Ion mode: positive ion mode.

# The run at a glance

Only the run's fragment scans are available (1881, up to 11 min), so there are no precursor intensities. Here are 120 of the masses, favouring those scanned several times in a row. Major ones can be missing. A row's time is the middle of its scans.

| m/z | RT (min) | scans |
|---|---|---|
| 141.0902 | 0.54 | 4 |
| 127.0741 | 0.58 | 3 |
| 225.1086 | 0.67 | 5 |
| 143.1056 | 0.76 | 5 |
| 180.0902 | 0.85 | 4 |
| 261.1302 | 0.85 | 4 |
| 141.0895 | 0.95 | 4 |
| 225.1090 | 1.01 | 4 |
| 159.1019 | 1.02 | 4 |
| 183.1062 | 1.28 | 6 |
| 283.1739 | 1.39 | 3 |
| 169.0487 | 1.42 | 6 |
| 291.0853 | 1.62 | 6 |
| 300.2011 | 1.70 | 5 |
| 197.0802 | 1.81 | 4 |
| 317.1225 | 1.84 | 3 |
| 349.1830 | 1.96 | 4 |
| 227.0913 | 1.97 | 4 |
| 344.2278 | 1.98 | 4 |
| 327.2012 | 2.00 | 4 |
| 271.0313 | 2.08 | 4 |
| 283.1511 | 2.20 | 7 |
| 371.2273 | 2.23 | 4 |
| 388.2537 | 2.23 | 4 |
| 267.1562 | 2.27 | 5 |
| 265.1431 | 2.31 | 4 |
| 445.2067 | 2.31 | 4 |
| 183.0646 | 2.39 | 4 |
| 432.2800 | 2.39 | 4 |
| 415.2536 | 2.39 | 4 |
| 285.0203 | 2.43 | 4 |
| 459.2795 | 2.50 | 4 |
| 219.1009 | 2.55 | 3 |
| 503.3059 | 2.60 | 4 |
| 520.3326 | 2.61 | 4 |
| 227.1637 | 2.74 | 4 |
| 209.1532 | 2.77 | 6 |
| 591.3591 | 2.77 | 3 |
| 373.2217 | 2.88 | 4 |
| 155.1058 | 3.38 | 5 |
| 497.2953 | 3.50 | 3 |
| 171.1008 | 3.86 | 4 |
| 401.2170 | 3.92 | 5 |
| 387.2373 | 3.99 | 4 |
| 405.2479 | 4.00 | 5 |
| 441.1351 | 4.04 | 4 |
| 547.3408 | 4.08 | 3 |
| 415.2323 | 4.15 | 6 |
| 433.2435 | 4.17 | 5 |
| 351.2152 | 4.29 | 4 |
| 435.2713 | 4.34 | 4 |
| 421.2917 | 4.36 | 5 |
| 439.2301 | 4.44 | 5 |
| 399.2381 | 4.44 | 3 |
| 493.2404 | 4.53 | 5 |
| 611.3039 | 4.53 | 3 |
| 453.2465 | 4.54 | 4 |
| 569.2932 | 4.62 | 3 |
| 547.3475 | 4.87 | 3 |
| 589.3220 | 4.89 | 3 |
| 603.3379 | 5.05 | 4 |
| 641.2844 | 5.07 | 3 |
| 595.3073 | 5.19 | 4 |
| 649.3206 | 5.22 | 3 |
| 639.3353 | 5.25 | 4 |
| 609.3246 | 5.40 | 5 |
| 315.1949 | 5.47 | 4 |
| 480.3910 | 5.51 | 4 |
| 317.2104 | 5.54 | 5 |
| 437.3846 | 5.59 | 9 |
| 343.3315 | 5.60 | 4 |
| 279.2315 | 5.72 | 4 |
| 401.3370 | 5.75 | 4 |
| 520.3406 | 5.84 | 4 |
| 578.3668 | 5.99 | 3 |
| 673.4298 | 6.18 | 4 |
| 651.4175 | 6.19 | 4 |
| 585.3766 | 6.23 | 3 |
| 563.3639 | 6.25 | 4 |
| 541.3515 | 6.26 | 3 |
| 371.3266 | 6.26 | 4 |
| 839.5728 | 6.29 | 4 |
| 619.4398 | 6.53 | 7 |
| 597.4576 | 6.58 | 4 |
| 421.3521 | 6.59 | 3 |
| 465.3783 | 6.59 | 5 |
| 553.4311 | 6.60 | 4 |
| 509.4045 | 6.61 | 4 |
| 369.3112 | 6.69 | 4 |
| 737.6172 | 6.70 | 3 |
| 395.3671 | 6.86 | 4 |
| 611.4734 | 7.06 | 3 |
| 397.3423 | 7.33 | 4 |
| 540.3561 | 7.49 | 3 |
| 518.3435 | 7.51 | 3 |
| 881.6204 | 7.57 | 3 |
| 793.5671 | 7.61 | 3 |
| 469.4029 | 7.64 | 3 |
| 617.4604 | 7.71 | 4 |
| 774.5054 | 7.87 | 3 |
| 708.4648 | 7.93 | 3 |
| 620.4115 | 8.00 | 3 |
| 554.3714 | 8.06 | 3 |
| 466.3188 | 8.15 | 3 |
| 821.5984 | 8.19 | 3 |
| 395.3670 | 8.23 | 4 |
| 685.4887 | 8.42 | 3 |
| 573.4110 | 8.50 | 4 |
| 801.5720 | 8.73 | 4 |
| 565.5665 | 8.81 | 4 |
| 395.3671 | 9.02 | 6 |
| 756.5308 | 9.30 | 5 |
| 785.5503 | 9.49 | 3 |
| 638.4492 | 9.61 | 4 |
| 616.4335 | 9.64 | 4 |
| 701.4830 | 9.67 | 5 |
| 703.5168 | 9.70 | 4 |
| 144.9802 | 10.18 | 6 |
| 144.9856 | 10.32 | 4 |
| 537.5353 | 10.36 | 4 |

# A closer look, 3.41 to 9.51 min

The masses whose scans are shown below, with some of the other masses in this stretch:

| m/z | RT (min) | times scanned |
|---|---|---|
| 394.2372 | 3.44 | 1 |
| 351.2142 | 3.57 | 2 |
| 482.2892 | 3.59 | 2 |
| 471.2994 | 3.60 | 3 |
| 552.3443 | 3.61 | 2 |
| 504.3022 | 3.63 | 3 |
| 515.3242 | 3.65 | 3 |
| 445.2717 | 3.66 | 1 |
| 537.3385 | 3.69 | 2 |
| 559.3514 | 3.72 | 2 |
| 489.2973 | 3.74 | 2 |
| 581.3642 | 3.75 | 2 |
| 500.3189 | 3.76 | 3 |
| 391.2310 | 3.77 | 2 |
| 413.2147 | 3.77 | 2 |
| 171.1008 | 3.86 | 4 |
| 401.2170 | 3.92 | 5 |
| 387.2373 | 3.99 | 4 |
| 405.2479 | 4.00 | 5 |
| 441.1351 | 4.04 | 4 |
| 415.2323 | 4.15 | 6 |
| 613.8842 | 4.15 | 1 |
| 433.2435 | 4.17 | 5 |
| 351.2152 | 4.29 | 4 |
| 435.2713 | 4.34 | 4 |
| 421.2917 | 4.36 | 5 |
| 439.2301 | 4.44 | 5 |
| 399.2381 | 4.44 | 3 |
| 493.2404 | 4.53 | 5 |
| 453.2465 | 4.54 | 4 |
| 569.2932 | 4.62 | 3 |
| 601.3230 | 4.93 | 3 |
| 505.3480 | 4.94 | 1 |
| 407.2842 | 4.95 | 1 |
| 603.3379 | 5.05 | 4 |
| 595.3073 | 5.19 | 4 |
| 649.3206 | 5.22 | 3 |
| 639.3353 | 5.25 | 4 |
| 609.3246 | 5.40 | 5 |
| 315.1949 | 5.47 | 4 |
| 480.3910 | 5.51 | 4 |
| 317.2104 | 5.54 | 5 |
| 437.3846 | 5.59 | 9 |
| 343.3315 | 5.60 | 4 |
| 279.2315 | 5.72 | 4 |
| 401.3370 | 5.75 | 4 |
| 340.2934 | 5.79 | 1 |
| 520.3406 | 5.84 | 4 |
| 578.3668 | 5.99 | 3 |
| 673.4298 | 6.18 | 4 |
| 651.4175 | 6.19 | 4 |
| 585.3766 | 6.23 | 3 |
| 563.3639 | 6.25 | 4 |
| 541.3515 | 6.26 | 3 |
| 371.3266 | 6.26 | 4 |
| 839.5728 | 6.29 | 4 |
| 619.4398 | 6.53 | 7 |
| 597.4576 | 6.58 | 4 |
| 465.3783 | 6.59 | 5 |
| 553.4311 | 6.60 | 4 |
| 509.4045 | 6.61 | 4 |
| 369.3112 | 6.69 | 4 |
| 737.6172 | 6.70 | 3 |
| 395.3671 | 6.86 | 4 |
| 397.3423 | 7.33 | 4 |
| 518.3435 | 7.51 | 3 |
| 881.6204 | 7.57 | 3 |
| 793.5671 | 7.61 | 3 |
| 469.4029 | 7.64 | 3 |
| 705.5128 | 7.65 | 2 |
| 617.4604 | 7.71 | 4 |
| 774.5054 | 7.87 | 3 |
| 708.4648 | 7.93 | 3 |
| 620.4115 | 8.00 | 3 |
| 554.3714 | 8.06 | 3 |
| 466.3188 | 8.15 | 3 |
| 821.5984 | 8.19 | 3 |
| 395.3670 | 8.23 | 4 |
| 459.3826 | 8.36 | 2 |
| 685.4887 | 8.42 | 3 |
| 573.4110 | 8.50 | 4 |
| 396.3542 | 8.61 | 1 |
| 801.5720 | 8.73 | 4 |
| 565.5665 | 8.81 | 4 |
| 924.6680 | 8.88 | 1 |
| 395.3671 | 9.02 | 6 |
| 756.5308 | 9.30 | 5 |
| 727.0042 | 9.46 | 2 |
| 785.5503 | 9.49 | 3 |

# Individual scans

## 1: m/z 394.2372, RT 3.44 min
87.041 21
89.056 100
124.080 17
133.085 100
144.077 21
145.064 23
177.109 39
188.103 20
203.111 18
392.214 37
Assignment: Tentative composition C25H32NO3+.

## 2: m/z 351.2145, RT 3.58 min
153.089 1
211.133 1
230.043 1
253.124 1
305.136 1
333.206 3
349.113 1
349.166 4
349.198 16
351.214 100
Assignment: Tentative composition C20H31O5+. A better scan would help confirm this.

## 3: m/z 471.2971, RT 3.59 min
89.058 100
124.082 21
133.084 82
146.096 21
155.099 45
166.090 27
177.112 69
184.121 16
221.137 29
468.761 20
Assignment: By mass alone: 146.096 C10H12N+. Formula: undetermined. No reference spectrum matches.

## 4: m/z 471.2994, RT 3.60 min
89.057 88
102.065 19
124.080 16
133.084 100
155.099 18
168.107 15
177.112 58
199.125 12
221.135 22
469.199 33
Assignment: Tentative composition C21H44NO10+. What was isolated is the M+1 isotope of that ion.

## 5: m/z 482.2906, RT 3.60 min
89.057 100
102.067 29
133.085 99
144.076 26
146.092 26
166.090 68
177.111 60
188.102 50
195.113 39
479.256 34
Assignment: Tentative composition C29H40NO5+. Some main peaks are unassigned, so the spectrum may be mixed.

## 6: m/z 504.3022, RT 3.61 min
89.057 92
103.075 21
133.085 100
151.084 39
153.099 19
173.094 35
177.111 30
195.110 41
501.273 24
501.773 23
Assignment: Tentative composition C21H46NO12+.

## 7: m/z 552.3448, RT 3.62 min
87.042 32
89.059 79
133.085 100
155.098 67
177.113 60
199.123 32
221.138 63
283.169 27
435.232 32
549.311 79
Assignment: By mass alone: 89.059 C4H9O2+. Commonly read as 89.059 (polyethylene glycol unit), though other structures fit. Formula: undetermined. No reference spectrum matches.

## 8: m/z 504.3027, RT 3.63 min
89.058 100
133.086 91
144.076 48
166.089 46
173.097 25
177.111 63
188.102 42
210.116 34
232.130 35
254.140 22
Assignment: Ion formula C21H46NO12+; adduct and structure open. A better scan would help confirm this.

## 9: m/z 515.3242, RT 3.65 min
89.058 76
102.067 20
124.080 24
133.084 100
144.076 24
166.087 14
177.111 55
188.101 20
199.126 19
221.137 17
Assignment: Tentative composition C23H48NO11+. What was isolated is the M+1 isotope of that ion.

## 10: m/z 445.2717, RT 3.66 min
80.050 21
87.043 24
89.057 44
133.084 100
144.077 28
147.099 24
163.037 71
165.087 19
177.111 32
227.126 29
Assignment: By mass alone: 87.043 C4H7O2+. Formula: undetermined. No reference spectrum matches.

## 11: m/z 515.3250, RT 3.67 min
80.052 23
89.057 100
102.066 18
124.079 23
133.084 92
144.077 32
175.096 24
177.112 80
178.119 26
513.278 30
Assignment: Tentative composition C23H48NO11+. What was isolated is the M+1 isotope of that ion.

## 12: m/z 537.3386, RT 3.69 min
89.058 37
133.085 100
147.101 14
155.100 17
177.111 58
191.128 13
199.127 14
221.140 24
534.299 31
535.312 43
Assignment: Tentative composition C27H54O6PS+. A better scan would help confirm this.

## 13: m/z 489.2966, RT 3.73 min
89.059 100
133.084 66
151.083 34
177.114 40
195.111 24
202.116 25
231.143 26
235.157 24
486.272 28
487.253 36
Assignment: By mass alone: 89.059 C4H9O2+. Commonly read as 89.059 (polyethylene glycol unit), though other structures fit. Formula: undetermined. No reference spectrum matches.

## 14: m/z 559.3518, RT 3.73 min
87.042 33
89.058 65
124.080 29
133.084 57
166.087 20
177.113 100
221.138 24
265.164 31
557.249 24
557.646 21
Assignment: Tentative composition C25H52NO12+. What was isolated is the M+1 isotope of that ion.

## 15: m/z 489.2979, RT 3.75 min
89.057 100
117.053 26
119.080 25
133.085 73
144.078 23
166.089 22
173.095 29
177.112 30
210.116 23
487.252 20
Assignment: By mass alone: 119.080 C4H11N2O2+, 117.053 C5H9O3+. Formula: undetermined. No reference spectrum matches.

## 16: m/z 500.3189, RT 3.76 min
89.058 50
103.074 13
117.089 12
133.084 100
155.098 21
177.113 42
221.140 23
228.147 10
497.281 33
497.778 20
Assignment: Tentative composition C26H46NO8+. A better scan would help confirm this. Some main peaks are unassigned, so the spectrum may be mixed.

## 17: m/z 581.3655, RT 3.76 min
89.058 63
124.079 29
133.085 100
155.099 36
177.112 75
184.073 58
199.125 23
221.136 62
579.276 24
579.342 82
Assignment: Formula: undetermined. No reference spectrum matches.

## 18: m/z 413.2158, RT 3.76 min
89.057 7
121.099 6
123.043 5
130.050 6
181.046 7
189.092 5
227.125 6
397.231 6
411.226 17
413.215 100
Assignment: Tentative composition C21H33O8+. A better scan would help confirm this.

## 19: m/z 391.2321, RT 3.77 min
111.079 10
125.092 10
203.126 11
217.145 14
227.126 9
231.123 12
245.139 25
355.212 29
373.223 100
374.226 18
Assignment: Tentative composition C19H35O8+. A better scan would help confirm this.

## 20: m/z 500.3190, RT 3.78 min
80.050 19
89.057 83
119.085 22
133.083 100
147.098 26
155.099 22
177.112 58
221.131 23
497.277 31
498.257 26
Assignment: Tentative composition C26H46NO8+. A better scan would help confirm this. Some main peaks are unassigned, so the spectrum may be mixed.

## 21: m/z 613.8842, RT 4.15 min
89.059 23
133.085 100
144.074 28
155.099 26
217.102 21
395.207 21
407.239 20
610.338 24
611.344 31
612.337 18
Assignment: By mass alone: 133.085 C6H13O3+, 89.059 C4H9O2+. Commonly read as 133.085 (polyethylene glycol unit), 89.059 (polyethylene glycol unit), though other structures fit. Formula: undetermined. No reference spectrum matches.

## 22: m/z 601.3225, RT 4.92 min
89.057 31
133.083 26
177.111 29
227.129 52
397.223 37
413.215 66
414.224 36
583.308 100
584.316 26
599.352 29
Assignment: Tentative composition C30H49O12+. Estimated probability 0.57.
Peaks:
m/z 413.215 C21H33O8+
m/z 414.224 C21H34O8+•
m/z 583.308 C30H47O11+
m/z 584.316 C30H48O11+•

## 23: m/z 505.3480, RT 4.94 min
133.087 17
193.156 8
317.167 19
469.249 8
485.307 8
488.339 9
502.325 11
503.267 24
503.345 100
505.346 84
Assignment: Tentative composition C28H50NaO6+. A better scan would help confirm this.

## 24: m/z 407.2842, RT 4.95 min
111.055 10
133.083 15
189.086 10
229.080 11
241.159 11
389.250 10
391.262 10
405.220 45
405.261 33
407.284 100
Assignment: By mass alone: 111.055 C5H7N2O+. Formula: undetermined. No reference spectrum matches.

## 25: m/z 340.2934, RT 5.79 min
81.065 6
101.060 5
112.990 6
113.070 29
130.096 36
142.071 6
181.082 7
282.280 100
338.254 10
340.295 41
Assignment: By mass alone: 130.096 C5H12N3O+, 113.070 C5H9N2O+. Formula: undetermined. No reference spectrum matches.

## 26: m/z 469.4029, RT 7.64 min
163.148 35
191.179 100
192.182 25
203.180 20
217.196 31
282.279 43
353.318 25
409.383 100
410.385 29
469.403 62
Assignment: Ion formula C32H53O2+; adduct and structure open. A better scan would help confirm this.

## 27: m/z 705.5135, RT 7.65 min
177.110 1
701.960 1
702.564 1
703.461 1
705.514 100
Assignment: Tentative composition C37H74N2O8P+. A better scan would help confirm this.

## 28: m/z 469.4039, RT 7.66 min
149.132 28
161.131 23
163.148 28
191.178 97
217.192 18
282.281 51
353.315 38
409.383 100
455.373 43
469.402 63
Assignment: Ion formula C32H53O2+; adduct and structure open. A better scan would help confirm this.

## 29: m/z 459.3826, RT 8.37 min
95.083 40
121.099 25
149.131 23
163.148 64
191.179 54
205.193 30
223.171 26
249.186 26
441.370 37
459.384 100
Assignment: Ion formula C30H51O3+; adduct and structure open.

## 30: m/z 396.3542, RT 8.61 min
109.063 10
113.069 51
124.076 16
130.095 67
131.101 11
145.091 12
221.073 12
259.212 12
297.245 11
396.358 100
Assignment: Formula: undetermined. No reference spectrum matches.

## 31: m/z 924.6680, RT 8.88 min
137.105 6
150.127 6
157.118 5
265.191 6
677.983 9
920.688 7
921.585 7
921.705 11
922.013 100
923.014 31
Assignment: Tentative composition C52H95NO10P+. Some main peaks are unassigned, so the spectrum may be mixed.

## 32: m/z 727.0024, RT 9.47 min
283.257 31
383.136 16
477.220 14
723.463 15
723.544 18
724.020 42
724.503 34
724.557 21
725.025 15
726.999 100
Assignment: Formula: undetermined. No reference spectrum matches.

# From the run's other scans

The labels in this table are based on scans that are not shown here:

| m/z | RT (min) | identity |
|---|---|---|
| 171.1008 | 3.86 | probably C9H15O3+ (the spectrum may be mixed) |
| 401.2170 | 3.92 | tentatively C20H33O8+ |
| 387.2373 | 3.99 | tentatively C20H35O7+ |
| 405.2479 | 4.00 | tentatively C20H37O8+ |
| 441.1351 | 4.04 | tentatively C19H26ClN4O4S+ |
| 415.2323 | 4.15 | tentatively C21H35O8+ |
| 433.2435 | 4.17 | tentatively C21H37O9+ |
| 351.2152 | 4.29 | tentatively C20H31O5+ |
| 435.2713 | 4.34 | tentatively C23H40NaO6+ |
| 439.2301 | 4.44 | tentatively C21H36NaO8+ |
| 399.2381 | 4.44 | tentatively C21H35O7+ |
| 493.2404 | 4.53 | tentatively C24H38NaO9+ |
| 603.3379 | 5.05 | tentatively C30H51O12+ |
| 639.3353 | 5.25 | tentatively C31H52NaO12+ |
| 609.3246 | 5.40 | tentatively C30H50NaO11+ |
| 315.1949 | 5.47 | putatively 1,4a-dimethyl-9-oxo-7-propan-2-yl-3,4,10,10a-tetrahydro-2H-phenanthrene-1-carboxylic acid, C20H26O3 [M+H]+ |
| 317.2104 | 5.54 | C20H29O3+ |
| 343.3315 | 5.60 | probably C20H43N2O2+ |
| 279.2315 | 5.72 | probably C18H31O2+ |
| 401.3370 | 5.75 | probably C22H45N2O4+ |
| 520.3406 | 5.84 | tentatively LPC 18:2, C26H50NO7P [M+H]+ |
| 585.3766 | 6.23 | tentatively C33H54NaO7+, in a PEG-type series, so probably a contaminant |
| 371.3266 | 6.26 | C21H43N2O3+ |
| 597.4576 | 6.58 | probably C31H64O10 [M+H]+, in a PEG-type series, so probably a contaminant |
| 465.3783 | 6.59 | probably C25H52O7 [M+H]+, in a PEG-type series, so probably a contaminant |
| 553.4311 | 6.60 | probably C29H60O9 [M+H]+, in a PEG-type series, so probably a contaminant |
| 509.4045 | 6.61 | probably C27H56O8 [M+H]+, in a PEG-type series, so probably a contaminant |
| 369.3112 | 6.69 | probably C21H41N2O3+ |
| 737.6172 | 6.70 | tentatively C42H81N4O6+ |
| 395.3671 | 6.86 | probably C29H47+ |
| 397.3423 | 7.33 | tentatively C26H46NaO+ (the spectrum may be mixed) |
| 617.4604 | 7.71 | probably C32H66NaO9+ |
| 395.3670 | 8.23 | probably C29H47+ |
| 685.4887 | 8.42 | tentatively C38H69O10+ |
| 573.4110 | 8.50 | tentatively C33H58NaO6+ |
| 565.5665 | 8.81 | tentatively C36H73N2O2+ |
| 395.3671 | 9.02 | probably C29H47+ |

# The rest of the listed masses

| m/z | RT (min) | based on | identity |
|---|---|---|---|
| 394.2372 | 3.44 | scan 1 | tentatively C25H32NO3+, in a PEG-type series, so probably a contaminant |
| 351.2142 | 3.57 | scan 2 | tentatively C20H31O5+ |
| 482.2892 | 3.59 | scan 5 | tentatively C29H40NO5+ (the spectrum may be mixed), in a PEG-type series, so probably a contaminant |
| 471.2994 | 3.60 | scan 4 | perhaps an isotope peak of C21H44NO10+, in a PEG-type series, so probably a contaminant |
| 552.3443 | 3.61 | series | likely an ethoxylated polymer, one of a series with steps of C2H4O |
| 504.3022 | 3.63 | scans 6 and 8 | tentatively C21H46NO12+, in a PEG-type series, so probably a contaminant |
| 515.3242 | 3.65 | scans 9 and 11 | perhaps an isotope peak of C23H48NO11+, in a PEG-type series, so probably a contaminant |
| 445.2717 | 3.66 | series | likely an ethoxylated polymer, one of a series with steps of C2H4O |
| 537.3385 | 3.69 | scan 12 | tentatively C27H54O6PS+, in a PEG-type series, so probably a contaminant |
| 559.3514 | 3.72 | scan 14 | perhaps an isotope peak of C25H52NO12+, in a PEG-type series, so probably a contaminant |
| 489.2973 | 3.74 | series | likely an ethoxylated polymer, one of a series with steps of C2H4O |
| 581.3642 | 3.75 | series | likely an ethoxylated polymer, one of a series with steps of C2H4O |
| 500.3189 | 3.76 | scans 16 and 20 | tentatively C26H46NO8+ (the spectrum may be mixed), in a PEG-type series, so probably a contaminant |
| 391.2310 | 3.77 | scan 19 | tentatively C19H35O8+ |
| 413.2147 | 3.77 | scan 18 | tentatively C21H33O8+ |
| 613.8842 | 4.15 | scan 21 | unassigned |
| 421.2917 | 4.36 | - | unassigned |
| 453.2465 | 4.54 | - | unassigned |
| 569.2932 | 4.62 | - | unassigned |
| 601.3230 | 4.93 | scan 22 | tentatively C30H49O12+ |
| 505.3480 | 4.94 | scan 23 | tentatively C28H50NaO6+ |
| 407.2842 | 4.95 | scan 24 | unassigned |
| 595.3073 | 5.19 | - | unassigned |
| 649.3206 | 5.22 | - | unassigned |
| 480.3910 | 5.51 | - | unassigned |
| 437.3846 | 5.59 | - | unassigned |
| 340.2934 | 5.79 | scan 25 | unassigned |
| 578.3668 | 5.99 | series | likely an ethoxylated polymer, one of a series with steps of C2H4O |
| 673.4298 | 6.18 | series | likely an ethoxylated polymer, one of a series with steps of C2H4O |
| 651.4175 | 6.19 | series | likely an ethoxylated polymer, one of a series with steps of C2H4O |
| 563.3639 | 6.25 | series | likely an ethoxylated polymer, one of a series with steps of C2H4O |
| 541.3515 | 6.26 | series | likely an ethoxylated polymer, one of a series with steps of C2H4O |
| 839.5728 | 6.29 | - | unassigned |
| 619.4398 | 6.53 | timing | probably [M+Na]+ of the molecule that gives 597.4576 (C31H64O10), in a PEG-type series, so probably a contaminant |
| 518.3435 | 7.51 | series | likely an ethoxylated polymer, one of a series with steps of C2H4O |
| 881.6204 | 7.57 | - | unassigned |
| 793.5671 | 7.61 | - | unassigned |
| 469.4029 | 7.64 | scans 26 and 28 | probably C32H53O2+ |
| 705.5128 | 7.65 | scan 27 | tentatively C37H74N2O8P+ |
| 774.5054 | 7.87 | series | likely an ethoxylated polymer, one of a series with steps of C2H4O |
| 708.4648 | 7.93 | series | likely an ethoxylated polymer, one of a series with steps of C2H4O |
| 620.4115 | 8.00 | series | likely an ethoxylated polymer, one of a series with steps of C2H4O |
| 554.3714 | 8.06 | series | likely an ethoxylated polymer, one of a series with steps of C2H4O |
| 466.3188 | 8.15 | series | likely an ethoxylated polymer, one of a series with steps of C2H4O |
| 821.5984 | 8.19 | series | likely an ethoxylated polymer, one of a series with steps of C2H4O |
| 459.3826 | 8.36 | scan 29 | probably C30H51O3+ |
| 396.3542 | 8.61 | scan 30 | unassigned |
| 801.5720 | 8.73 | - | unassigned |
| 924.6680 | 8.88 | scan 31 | tentatively C52H95NO10P+ (the spectrum may be mixed) |
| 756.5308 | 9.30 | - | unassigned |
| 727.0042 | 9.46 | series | likely an ethoxylated polymer, one of a series with steps of C2H4O |
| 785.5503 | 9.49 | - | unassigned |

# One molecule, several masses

- At 6.58 min, 2 masses probably come from one molecule, C31H64O10, in a PEG-type series, so probably a contaminant: 597.4576 [M+H]+ and 619.4398 [M+Na]+.